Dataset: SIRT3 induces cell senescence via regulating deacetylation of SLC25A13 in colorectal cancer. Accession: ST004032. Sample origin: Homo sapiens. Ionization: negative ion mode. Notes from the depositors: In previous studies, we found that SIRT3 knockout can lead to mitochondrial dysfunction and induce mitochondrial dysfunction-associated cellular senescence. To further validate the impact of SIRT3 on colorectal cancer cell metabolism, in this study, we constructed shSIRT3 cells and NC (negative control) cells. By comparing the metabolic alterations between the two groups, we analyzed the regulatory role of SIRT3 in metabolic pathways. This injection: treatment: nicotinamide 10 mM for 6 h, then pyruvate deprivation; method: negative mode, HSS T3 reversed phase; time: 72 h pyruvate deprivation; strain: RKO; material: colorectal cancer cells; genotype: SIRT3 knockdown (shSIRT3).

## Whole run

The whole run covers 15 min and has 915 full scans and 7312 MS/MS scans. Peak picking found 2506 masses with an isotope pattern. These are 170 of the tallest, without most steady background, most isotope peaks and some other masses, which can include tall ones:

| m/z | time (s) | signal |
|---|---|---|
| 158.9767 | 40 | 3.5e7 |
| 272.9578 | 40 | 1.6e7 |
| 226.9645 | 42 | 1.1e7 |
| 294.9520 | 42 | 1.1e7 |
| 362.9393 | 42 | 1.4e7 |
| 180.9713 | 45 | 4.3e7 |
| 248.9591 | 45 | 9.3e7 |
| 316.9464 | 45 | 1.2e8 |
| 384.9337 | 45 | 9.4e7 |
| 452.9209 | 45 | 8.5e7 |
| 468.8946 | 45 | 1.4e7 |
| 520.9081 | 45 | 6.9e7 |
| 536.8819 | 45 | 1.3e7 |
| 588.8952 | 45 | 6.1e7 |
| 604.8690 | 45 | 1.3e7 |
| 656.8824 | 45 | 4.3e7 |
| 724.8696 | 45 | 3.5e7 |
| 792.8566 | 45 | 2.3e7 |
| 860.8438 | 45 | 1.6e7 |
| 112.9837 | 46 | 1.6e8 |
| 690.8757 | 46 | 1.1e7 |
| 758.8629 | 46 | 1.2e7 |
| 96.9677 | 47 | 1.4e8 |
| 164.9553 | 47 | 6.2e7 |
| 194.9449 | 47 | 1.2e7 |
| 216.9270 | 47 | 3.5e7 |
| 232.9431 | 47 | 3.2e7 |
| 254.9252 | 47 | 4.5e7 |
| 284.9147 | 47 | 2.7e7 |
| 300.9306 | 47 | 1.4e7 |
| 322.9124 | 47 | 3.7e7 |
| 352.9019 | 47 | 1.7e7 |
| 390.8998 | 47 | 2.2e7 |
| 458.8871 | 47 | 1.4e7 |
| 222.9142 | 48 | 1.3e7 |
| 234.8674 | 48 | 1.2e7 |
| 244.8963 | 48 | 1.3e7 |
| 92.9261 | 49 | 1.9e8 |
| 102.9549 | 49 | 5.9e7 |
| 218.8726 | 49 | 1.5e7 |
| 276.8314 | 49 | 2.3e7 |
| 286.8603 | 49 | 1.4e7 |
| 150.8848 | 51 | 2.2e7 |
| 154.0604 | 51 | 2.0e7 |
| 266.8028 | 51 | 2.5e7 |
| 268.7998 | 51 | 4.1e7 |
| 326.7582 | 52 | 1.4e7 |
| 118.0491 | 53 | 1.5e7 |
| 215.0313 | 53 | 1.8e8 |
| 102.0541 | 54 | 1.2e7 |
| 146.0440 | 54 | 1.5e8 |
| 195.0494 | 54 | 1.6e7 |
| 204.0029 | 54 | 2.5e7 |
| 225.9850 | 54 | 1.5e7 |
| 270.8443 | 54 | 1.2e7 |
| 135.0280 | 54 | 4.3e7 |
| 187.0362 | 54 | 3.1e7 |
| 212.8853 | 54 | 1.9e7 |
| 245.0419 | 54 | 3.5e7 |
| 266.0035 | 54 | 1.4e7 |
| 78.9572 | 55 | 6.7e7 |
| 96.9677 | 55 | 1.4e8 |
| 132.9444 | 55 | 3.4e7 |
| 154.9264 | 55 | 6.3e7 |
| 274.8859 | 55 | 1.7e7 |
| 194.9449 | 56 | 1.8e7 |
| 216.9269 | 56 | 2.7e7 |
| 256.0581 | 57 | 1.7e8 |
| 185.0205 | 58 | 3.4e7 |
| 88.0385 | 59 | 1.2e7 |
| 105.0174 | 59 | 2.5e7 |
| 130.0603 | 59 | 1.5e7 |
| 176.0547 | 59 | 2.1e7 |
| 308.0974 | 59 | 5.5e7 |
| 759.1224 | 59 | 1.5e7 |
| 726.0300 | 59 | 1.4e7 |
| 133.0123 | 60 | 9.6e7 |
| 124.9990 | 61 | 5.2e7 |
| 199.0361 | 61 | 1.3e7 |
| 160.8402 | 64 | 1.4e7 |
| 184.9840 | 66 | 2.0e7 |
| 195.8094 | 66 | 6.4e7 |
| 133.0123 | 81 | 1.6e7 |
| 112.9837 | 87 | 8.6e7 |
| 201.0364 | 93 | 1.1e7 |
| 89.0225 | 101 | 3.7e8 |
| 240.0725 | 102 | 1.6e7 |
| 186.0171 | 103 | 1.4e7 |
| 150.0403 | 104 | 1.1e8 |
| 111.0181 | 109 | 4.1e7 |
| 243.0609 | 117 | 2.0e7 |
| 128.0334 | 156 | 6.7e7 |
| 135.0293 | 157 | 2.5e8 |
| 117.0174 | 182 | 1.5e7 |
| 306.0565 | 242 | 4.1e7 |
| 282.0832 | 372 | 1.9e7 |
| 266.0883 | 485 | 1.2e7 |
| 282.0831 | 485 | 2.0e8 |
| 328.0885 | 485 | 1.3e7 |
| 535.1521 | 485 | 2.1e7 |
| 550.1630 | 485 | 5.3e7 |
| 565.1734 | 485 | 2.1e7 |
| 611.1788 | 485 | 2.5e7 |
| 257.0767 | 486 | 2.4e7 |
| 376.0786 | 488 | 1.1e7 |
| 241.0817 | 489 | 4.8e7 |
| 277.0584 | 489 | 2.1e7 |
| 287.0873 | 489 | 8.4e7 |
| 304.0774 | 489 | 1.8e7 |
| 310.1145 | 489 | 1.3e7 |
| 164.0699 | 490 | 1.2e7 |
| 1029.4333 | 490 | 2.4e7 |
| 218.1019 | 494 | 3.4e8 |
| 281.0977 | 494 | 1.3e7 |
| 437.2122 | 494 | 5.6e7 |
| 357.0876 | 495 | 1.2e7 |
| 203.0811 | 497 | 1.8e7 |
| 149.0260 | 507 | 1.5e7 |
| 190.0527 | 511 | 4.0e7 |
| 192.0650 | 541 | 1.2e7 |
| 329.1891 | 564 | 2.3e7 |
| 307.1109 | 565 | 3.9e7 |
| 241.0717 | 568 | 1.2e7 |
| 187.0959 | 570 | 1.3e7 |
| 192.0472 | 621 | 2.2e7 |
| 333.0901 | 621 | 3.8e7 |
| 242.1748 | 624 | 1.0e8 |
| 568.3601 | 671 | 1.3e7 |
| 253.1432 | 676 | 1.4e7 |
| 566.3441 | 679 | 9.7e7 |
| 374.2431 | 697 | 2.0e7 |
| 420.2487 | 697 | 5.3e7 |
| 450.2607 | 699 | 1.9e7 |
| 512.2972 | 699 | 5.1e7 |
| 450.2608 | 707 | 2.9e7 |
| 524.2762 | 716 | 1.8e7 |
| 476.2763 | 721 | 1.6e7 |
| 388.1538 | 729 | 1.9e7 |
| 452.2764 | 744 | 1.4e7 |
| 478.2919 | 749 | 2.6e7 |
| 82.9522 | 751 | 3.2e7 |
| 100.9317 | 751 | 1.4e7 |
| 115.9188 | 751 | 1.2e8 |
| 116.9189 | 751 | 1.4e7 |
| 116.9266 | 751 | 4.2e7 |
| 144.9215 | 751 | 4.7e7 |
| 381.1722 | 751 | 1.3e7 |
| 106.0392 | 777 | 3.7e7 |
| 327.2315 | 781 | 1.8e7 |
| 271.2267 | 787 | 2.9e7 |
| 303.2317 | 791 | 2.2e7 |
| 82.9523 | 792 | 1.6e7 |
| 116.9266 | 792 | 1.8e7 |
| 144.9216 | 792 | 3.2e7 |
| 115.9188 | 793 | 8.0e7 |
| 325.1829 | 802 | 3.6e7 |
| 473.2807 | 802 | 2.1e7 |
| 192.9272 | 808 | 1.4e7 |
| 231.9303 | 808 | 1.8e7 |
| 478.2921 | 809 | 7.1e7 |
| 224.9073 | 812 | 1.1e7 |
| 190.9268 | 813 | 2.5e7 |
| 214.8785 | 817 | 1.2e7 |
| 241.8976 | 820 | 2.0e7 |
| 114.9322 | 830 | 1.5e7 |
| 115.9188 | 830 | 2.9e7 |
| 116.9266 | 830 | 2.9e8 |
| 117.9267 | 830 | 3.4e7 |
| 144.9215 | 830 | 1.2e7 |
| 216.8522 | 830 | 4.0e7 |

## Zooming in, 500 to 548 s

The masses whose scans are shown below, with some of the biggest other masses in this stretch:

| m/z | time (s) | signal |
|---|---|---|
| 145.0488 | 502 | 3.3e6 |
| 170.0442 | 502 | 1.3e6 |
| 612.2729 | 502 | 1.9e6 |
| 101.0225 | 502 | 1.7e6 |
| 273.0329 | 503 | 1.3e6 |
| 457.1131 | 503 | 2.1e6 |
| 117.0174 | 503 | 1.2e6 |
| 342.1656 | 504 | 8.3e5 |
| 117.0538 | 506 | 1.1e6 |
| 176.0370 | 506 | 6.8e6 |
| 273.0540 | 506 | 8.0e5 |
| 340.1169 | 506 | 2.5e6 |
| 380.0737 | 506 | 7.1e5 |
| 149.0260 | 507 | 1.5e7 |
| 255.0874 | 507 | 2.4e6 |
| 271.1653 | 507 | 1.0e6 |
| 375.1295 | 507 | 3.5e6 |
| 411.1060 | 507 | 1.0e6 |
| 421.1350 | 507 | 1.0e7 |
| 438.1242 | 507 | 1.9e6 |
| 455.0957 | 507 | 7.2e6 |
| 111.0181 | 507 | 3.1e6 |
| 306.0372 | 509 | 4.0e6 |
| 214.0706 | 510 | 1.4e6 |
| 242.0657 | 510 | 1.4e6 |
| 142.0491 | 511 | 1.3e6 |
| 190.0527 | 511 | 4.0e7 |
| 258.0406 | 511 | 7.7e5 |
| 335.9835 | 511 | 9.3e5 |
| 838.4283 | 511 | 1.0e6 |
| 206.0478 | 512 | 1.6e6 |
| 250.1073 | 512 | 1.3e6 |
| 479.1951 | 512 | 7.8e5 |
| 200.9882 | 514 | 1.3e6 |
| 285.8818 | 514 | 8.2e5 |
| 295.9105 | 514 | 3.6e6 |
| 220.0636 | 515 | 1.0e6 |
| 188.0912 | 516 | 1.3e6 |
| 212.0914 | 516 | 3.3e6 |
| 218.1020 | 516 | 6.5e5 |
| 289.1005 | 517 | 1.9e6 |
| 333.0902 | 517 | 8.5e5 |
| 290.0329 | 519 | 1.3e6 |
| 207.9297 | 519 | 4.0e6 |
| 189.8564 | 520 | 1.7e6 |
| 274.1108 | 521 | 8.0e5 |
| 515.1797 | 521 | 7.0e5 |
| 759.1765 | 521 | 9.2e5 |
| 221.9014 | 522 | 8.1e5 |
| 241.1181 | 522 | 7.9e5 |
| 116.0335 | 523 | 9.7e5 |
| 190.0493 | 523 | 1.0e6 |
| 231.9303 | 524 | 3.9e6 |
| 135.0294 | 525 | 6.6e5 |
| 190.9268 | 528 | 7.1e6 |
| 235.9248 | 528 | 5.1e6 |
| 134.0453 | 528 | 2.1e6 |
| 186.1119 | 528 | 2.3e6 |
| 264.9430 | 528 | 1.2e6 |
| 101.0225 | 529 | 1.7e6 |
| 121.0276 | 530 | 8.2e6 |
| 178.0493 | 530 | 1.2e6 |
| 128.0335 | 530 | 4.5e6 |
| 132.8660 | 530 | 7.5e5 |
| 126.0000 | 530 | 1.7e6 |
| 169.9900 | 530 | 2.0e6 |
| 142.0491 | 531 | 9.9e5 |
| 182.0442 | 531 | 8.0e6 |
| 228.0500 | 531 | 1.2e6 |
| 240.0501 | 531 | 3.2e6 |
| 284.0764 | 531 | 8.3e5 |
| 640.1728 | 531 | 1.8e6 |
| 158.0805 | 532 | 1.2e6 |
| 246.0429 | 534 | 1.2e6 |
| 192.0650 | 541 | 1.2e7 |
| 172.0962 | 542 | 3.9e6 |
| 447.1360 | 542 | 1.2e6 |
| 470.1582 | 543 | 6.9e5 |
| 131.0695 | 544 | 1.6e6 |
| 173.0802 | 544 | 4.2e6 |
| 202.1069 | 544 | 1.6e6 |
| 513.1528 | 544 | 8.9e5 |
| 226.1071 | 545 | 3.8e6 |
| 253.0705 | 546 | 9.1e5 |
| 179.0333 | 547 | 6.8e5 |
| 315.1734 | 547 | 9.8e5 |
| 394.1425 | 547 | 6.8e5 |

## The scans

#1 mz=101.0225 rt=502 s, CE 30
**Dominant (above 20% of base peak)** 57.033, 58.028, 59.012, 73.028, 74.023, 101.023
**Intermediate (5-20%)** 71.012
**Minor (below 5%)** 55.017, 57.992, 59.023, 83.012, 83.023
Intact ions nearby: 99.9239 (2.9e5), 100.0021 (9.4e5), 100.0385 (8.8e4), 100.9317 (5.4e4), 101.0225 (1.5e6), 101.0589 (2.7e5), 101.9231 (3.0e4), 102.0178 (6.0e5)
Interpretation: Precursor loses CO to 73.028, CH2O to 71.012, C2H2O to 59.012, CO2 to 57.033.

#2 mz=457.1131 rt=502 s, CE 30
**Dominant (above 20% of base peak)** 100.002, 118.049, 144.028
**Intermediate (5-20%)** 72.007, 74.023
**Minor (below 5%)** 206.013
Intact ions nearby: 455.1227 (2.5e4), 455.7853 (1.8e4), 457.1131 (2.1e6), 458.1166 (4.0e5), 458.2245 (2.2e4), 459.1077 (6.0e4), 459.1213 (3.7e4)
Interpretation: Not annotated.

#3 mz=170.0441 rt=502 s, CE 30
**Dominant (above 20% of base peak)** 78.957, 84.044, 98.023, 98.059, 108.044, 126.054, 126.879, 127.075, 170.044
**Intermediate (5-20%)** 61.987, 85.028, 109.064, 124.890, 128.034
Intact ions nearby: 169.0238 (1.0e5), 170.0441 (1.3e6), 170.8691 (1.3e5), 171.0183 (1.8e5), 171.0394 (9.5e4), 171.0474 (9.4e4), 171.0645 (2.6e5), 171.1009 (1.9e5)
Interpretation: Precursor loses C2H2O to 128.034, CO2 to 126.054, C3H2O3 to 84.044.

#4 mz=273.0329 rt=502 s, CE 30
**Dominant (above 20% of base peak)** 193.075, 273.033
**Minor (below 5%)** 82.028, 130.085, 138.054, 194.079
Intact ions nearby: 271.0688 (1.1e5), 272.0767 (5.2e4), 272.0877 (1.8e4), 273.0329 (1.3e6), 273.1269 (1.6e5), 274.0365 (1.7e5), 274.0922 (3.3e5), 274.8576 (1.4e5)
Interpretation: [M-H]- of C13H10N2O3S, probably Ensulizole, O=S(=O)(O)c1ccc2nc(-c3ccccc3)[nH]c2c1. A better scan would help confirm this. Confidence 0.84.
Chance of each structure for C13H10N2O3S [M-H]-:
- 84% Ensulizole, O=S(=O)(O)c1ccc2nc(-c3ccccc3)[nH]c2c1
- 16% something else
Peak assignments:
- 273.033 = C13H9N2O3S- precursor
- 193.075 = C13H9N2- (*c1ccc2nc(-c3ccccc3)[nH]c2c1)

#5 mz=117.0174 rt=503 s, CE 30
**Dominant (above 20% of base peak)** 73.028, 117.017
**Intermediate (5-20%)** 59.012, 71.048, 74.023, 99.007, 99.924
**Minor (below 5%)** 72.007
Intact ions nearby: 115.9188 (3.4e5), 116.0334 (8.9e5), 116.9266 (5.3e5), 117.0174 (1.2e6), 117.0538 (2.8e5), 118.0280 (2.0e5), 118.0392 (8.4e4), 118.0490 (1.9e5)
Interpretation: Reads as inorganic or metal-containing ion. A better scan would help confirm this. Confidence 0.78.

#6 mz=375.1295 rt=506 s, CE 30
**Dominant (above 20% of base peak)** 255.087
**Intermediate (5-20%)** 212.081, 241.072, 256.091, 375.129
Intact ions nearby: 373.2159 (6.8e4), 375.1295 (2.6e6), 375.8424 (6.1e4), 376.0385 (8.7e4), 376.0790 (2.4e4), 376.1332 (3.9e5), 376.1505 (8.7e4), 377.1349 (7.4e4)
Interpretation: [M-H]- of C17H20N4O6, probably Riboflavin, Cc1cc2nc3c(=O)[nH]c(=O)nc-3n(CC(O)C(O)C(O)CO)c2cc1C. Confidence 0.79. Class: Pteridines and derivatives.
Chance of each structure for C17H20N4O6 [M-H]-:
- 79% Riboflavin, Cc1cc2nc3c(=O)[nH]c(=O)nc-3n(CC(O)C(O)C(O)CO)c2cc1C
- 7% Cc1cc(CC(O)C(O)C(O)CO)c2nc3[nH]c(=O)[nH]c(=O)c3nc2c1C
- 4% Cc1cc2nc(-c3nnco3)c(=O)n(CC(O)C(O)C(O)CO)c2cc1C
- 10% something else
Peak assignments:
- 375.129 = C17H19N4O6- precursor
- 255.087 = C13H11N4O2- (*Cn1c2nc(=O)[nH]c(=O)c-2nc2cc(C)c(C)cc21)
- 241.072 = C12H9N4O2- (*n1c2nc(=O)[nH]c(=O)c-2nc2cc(C)c(C)cc21)
- 212.081 = C12H10N3O-

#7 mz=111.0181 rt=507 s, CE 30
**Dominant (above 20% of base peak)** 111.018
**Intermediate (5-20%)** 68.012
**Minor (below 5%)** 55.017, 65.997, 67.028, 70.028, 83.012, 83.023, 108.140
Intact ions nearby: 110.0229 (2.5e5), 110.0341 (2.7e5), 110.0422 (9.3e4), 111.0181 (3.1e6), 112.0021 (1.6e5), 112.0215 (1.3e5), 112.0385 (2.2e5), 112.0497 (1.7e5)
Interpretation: Precursor loses HNCO to 68.012, CO2 to 67.028, CH3NO to 65.997.

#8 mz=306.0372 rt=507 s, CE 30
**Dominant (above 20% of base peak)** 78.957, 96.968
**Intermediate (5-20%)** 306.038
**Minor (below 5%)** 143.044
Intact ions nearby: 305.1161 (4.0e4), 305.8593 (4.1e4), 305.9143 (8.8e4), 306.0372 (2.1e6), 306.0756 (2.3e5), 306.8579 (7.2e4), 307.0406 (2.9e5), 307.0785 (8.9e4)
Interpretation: Likely formula C10H14NO8P ([M-H]-, ion C10H13NO8P-). Much of the strong signal is not assigned to this ion.

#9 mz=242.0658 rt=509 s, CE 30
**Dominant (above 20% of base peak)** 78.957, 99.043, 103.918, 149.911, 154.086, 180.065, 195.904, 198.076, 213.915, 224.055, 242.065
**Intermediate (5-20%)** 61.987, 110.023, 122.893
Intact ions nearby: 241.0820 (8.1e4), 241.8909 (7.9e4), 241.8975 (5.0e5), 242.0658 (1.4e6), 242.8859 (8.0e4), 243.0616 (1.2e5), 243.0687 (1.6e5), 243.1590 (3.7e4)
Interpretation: Ion formula probably C10H12NO6-.

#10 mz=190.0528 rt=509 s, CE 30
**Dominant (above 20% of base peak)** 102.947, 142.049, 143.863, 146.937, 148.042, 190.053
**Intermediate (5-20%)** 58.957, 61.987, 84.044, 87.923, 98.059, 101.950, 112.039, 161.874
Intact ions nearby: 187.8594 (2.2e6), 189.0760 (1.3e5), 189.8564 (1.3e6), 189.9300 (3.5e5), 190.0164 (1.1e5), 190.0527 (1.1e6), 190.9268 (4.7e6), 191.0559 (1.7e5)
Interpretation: Ion formula probably C7H12NO3S-. A better scan would help confirm this. Much of the strong signal is not assigned to this ion. The spectrum may be mixed.

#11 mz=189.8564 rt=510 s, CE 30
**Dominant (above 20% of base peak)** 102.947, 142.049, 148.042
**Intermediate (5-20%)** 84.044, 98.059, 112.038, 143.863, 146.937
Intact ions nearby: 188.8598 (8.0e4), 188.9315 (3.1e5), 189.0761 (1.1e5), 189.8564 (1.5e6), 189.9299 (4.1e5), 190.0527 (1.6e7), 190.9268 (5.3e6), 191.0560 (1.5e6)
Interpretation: Reads as inorganic or metal-containing ion. A better scan would help confirm this. Confidence 0.78. The spectrum may be mixed.

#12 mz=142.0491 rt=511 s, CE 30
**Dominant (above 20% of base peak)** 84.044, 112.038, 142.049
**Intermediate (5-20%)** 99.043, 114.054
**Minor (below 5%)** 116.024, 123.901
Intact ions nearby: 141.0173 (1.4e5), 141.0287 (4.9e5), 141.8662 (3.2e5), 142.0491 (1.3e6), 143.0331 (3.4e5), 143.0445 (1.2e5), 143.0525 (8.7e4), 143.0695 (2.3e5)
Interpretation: Precursor loses CH2O to 112.038, HNCO to 99.043.

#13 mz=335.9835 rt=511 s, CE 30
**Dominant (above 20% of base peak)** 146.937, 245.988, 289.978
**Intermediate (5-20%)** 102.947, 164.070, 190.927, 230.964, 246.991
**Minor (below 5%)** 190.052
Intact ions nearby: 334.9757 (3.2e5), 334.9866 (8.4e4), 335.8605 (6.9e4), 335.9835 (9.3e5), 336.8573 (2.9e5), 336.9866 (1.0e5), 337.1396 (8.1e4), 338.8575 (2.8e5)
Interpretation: Reads as inorganic or metal-containing ion. Confidence 0.80.

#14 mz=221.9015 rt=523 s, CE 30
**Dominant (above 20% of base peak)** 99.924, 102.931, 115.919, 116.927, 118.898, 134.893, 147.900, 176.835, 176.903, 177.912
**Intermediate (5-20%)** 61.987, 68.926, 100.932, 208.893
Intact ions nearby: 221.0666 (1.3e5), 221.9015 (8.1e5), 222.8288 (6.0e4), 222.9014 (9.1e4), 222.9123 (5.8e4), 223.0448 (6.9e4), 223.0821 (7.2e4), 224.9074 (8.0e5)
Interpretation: Reads as inorganic or metal-containing ion. Confidence 0.80.

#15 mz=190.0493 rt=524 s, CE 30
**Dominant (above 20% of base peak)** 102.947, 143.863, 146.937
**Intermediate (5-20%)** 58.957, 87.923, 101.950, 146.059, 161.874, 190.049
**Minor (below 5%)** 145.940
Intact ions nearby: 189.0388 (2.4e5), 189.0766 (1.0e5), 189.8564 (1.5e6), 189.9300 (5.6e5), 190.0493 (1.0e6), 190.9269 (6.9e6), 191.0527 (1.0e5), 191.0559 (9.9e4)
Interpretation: Composition C10H8NO3-; not identified further. Much of the strong signal is not assigned to this ion. The spectrum may be mixed.

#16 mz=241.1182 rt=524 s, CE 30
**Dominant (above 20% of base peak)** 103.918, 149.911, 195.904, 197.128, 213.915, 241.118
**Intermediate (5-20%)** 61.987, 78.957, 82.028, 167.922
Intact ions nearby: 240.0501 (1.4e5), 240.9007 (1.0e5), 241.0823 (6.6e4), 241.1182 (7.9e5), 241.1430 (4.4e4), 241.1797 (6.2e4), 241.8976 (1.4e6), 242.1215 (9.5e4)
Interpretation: Composition C11H17N2O4-; not identified further. A better scan would help confirm this. Much of the strong signal is not assigned to this ion. The spectrum may be mixed.

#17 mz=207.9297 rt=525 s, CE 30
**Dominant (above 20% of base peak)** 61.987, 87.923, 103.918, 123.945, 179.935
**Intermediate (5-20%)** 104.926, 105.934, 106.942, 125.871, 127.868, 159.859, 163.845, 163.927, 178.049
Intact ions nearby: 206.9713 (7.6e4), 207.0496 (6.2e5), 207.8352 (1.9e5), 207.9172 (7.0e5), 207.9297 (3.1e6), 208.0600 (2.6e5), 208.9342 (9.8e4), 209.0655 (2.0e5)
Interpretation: Reads as inorganic or metal-containing ion. Confidence 0.80.

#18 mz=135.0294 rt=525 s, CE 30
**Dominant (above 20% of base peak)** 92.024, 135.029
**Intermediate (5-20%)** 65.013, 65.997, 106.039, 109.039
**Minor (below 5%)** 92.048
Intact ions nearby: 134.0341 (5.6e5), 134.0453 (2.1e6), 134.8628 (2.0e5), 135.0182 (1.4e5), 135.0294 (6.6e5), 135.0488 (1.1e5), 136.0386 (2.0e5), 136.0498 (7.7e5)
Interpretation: Ion formula probably C4H7O5-. This ion alone may not settle the call. The spectrum may be mixed.

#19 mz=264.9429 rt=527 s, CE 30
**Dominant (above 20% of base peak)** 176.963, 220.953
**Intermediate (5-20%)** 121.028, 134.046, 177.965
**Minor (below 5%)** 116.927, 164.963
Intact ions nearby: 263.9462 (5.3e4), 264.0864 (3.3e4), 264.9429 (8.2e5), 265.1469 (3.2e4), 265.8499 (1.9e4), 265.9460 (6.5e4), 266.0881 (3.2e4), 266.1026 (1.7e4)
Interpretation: Reads as inorganic or metal-containing ion. Confidence 0.80.

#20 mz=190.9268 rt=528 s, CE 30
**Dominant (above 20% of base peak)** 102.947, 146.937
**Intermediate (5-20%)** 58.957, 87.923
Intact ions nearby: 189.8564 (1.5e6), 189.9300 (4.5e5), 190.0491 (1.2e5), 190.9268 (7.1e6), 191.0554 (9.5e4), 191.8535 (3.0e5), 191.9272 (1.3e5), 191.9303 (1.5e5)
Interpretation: Reads as inorganic or metal-containing ion. Confidence 0.80.

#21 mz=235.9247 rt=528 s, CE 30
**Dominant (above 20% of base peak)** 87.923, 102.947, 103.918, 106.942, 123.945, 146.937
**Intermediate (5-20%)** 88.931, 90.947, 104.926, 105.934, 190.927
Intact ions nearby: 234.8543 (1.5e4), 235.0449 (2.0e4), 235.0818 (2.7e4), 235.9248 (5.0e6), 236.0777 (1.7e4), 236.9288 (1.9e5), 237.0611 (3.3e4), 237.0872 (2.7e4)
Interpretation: Reads as inorganic or metal-containing ion. Confidence 0.80.

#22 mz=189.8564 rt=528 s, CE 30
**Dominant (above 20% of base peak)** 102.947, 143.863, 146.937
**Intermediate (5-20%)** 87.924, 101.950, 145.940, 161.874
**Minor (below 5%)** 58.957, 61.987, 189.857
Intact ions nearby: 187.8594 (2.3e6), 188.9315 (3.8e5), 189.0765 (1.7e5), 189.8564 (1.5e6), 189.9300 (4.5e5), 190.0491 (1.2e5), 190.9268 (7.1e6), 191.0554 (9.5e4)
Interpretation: Reads as inorganic or metal-containing ion. Confidence 0.80.

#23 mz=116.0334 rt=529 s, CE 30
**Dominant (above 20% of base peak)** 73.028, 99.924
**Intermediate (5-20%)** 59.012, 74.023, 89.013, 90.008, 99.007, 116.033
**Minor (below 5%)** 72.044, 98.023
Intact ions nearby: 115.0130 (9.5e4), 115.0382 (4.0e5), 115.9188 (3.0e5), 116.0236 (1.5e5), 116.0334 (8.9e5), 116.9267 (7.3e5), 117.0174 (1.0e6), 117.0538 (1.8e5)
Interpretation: Precursor loses NH3 to 99.007, C2H2O to 74.023, HNCO to 73.028.

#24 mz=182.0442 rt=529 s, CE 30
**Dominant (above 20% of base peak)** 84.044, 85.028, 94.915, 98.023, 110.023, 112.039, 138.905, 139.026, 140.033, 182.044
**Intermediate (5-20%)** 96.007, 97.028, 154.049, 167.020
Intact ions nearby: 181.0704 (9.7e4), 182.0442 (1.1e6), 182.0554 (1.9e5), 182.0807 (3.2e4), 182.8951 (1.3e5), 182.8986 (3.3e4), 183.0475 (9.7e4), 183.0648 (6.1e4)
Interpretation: Precursor loses CO to 154.049, C2H2O to 140.033.

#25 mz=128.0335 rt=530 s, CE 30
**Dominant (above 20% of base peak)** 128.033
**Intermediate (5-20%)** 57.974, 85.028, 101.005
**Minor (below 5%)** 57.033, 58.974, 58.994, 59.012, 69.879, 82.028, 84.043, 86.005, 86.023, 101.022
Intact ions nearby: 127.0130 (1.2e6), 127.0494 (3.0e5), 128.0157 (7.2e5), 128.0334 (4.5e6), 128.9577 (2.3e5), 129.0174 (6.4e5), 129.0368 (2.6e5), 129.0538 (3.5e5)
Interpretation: Precursor loses HCN to 101.022, HNCO to 85.028, CO2 to 84.043, CH2O2 to 82.028.

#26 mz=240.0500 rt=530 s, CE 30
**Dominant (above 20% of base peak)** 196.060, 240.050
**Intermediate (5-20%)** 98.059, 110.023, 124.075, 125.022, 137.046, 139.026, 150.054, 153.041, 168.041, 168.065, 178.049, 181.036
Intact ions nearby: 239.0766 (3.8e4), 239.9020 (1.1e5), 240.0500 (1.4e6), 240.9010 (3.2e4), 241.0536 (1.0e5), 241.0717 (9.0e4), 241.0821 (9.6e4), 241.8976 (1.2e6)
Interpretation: Precursor loses CO2 to 196.060. Formula candidates: C10H10NO6-, score 0.89. Top candidate: [M-H]- of C10H11NO6. If C10H10NO6-: peaks explained: 196.060 C9H10NO4-, 178.049 C9H8NO3-, 168.065 C8H10NO3-, 150.054 C8H8NO2-.

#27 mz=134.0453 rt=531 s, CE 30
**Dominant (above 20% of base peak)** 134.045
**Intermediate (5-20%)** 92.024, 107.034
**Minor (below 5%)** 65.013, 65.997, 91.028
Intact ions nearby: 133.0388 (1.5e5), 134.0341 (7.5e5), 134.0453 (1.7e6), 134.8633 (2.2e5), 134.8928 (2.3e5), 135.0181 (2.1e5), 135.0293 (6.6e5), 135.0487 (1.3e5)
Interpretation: Ion formula probably C4H8NO4-. May be an in-source fragment.

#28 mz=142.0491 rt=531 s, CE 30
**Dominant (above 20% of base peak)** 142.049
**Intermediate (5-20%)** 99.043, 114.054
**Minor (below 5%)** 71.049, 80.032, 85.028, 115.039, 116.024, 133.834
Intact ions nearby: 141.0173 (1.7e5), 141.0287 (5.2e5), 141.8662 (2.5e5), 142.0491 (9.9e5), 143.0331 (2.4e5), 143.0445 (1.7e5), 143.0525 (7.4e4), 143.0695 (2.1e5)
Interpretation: Precursor loses HCN to 115.039, CO to 114.054, HNCO to 99.043.

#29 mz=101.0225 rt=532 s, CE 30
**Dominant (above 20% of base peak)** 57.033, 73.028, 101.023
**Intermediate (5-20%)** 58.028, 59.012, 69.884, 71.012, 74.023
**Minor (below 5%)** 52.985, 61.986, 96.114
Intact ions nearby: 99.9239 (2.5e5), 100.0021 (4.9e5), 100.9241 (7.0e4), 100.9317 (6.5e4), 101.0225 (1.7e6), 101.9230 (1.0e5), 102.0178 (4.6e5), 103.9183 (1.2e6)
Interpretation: Precursor loses CO to 73.028, C2H2O to 59.012, CO2 to 57.033.

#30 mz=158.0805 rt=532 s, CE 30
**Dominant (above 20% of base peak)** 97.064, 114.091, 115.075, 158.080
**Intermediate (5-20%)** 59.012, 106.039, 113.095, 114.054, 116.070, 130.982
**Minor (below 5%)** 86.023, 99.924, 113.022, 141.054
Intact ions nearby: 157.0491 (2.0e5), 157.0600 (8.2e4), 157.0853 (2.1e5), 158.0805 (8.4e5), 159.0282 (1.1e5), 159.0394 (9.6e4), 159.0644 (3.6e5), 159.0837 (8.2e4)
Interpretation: Precursor loses C2H2O to 116.070, HNCO to 115.075, CO2 to 114.091.

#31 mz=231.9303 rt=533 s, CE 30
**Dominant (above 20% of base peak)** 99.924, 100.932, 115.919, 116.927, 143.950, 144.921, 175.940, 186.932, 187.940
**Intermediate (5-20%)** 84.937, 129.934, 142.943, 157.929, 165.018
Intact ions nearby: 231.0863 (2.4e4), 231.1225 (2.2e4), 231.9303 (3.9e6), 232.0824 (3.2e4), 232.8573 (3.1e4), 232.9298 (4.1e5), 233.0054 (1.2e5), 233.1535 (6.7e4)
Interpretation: Reads as inorganic or metal-containing ion. Confidence 0.80.

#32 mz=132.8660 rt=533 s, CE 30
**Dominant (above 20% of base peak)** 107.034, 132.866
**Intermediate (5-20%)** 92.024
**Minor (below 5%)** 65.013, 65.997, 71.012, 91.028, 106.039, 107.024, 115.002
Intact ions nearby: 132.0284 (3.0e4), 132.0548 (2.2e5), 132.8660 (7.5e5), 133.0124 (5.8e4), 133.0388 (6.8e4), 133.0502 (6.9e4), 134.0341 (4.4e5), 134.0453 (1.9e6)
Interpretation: Unknown.

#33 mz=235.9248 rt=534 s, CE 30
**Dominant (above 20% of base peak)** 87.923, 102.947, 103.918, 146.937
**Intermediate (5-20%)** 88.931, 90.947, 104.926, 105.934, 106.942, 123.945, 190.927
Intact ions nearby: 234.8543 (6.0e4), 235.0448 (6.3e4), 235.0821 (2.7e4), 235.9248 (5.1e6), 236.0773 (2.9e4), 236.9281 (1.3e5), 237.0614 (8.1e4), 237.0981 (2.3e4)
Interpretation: Reads as inorganic or metal-containing ion. Confidence 0.80.

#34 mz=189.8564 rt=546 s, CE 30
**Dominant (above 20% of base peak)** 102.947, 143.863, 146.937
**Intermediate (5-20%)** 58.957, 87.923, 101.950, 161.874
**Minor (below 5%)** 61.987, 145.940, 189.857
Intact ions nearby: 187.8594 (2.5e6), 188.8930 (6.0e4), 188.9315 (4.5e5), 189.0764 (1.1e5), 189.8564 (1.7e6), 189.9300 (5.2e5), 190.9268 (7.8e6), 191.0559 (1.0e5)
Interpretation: Reads as inorganic or metal-containing ion. Confidence 0.80.

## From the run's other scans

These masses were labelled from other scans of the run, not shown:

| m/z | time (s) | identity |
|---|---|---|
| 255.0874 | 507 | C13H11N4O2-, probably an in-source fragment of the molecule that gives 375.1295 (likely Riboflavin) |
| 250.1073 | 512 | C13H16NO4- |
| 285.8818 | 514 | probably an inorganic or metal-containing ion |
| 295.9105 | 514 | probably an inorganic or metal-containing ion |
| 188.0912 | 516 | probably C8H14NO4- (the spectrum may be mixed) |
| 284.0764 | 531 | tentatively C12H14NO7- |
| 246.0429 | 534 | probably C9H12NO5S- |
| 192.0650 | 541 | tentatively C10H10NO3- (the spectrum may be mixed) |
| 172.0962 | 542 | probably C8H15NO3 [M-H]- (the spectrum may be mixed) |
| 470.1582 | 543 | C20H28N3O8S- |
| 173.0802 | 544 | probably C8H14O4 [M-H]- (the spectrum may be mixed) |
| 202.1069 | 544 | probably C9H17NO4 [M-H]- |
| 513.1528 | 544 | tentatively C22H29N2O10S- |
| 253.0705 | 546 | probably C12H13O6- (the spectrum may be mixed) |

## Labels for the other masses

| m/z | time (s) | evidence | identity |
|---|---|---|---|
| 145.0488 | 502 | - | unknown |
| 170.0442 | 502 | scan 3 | unknown |
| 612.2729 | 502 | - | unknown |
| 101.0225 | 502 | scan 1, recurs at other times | unknown (perhaps background, or a peak's tail) |
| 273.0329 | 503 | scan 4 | likely Ensulizole, C13H10N2O3S [M-H]-, usually a lab contaminant |
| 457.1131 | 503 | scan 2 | unknown |
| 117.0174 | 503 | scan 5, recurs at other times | probably an inorganic or metal-containing ion (perhaps background, or a peak's tail) |
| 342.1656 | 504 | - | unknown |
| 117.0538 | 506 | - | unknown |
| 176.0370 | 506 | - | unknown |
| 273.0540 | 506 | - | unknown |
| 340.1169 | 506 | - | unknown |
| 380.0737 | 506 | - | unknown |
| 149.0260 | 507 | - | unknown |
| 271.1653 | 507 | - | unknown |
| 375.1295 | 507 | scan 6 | likely Riboflavin, C17H20N4O6 [M-H]- |
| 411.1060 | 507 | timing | probably [M+Cl]- of the molecule that gives 375.1295 (likely Riboflavin) |
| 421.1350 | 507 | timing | probably [M+HCOO]- of the molecule that gives 375.1295 (likely Riboflavin) |
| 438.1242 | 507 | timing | probably [M+NO3]- of the molecule that gives 375.1295 (likely Riboflavin) |
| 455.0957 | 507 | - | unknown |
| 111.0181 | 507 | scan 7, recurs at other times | unknown (perhaps background, or a peak's tail) |
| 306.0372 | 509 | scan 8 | probably C10H14NO8P [M-H]- (the spectrum may be mixed) |
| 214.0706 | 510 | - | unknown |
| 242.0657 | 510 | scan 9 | tentatively C10H12NO6- |
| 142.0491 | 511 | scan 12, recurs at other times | unknown (perhaps background, or a peak's tail) |
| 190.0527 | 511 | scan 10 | tentatively C7H12NO3S- (the spectrum may be mixed) |
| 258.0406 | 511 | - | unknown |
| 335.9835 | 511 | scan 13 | probably an inorganic or metal-containing ion |
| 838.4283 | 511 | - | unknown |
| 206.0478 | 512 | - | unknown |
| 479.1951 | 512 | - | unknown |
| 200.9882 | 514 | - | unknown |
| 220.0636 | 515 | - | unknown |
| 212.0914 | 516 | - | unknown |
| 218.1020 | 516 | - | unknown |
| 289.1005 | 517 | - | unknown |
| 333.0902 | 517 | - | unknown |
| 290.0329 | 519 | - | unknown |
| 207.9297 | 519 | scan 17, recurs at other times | probably an inorganic or metal-containing ion (perhaps background, or a peak's tail) |
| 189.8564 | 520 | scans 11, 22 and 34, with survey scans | probably an isotope peak of 187.8594 |
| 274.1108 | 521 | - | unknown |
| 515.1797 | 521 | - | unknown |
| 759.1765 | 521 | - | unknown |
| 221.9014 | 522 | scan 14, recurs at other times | probably an inorganic or metal-containing ion (perhaps background, or a peak's tail) |
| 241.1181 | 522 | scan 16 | probably C11H17N2O4- (the spectrum may be mixed) |
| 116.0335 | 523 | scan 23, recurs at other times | unknown (perhaps background, or a peak's tail) |
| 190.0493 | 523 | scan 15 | probably C10H8NO3- (the spectrum may be mixed) |
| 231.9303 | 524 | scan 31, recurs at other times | probably an inorganic or metal-containing ion (perhaps background, or a peak's tail) |
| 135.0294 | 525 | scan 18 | tentatively C4H7O5- (the spectrum may be mixed) |
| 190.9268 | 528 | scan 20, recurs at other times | probably an inorganic or metal-containing ion (perhaps background, or a peak's tail) |
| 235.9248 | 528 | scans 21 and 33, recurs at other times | probably an inorganic or metal-containing ion (perhaps background, or a peak's tail) |
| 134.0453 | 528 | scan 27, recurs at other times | tentatively C4H8NO4- (perhaps background, or a peak's tail) |
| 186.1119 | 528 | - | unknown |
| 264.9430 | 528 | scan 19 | probably an inorganic or metal-containing ion |
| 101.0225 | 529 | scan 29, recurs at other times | unknown (perhaps background, or a peak's tail) |
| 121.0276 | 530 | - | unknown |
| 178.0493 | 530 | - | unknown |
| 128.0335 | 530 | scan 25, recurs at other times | unknown (perhaps background, or a peak's tail) |
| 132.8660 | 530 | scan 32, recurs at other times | unknown (perhaps background, or a peak's tail) |
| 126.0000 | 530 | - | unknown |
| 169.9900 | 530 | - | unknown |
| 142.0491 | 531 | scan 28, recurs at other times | unknown (perhaps background, or a peak's tail) |
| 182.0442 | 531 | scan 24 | unknown |
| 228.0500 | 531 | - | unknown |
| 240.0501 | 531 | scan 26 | unknown |
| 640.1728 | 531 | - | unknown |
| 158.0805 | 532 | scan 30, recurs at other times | unknown (perhaps background, or a peak's tail) |
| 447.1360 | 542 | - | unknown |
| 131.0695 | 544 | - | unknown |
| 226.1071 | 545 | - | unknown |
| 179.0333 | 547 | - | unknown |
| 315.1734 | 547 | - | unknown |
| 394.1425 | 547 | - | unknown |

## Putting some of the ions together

- At 507 s, 5 masses probably come from one molecule, likely Riboflavin (C17H20N4O6): 375.1295 [M-H]-, 421.1350 [M+HCOO]-, 411.1060 [M+Cl]-, 438.1242 [M+NO3]- and 255.0874 fragment.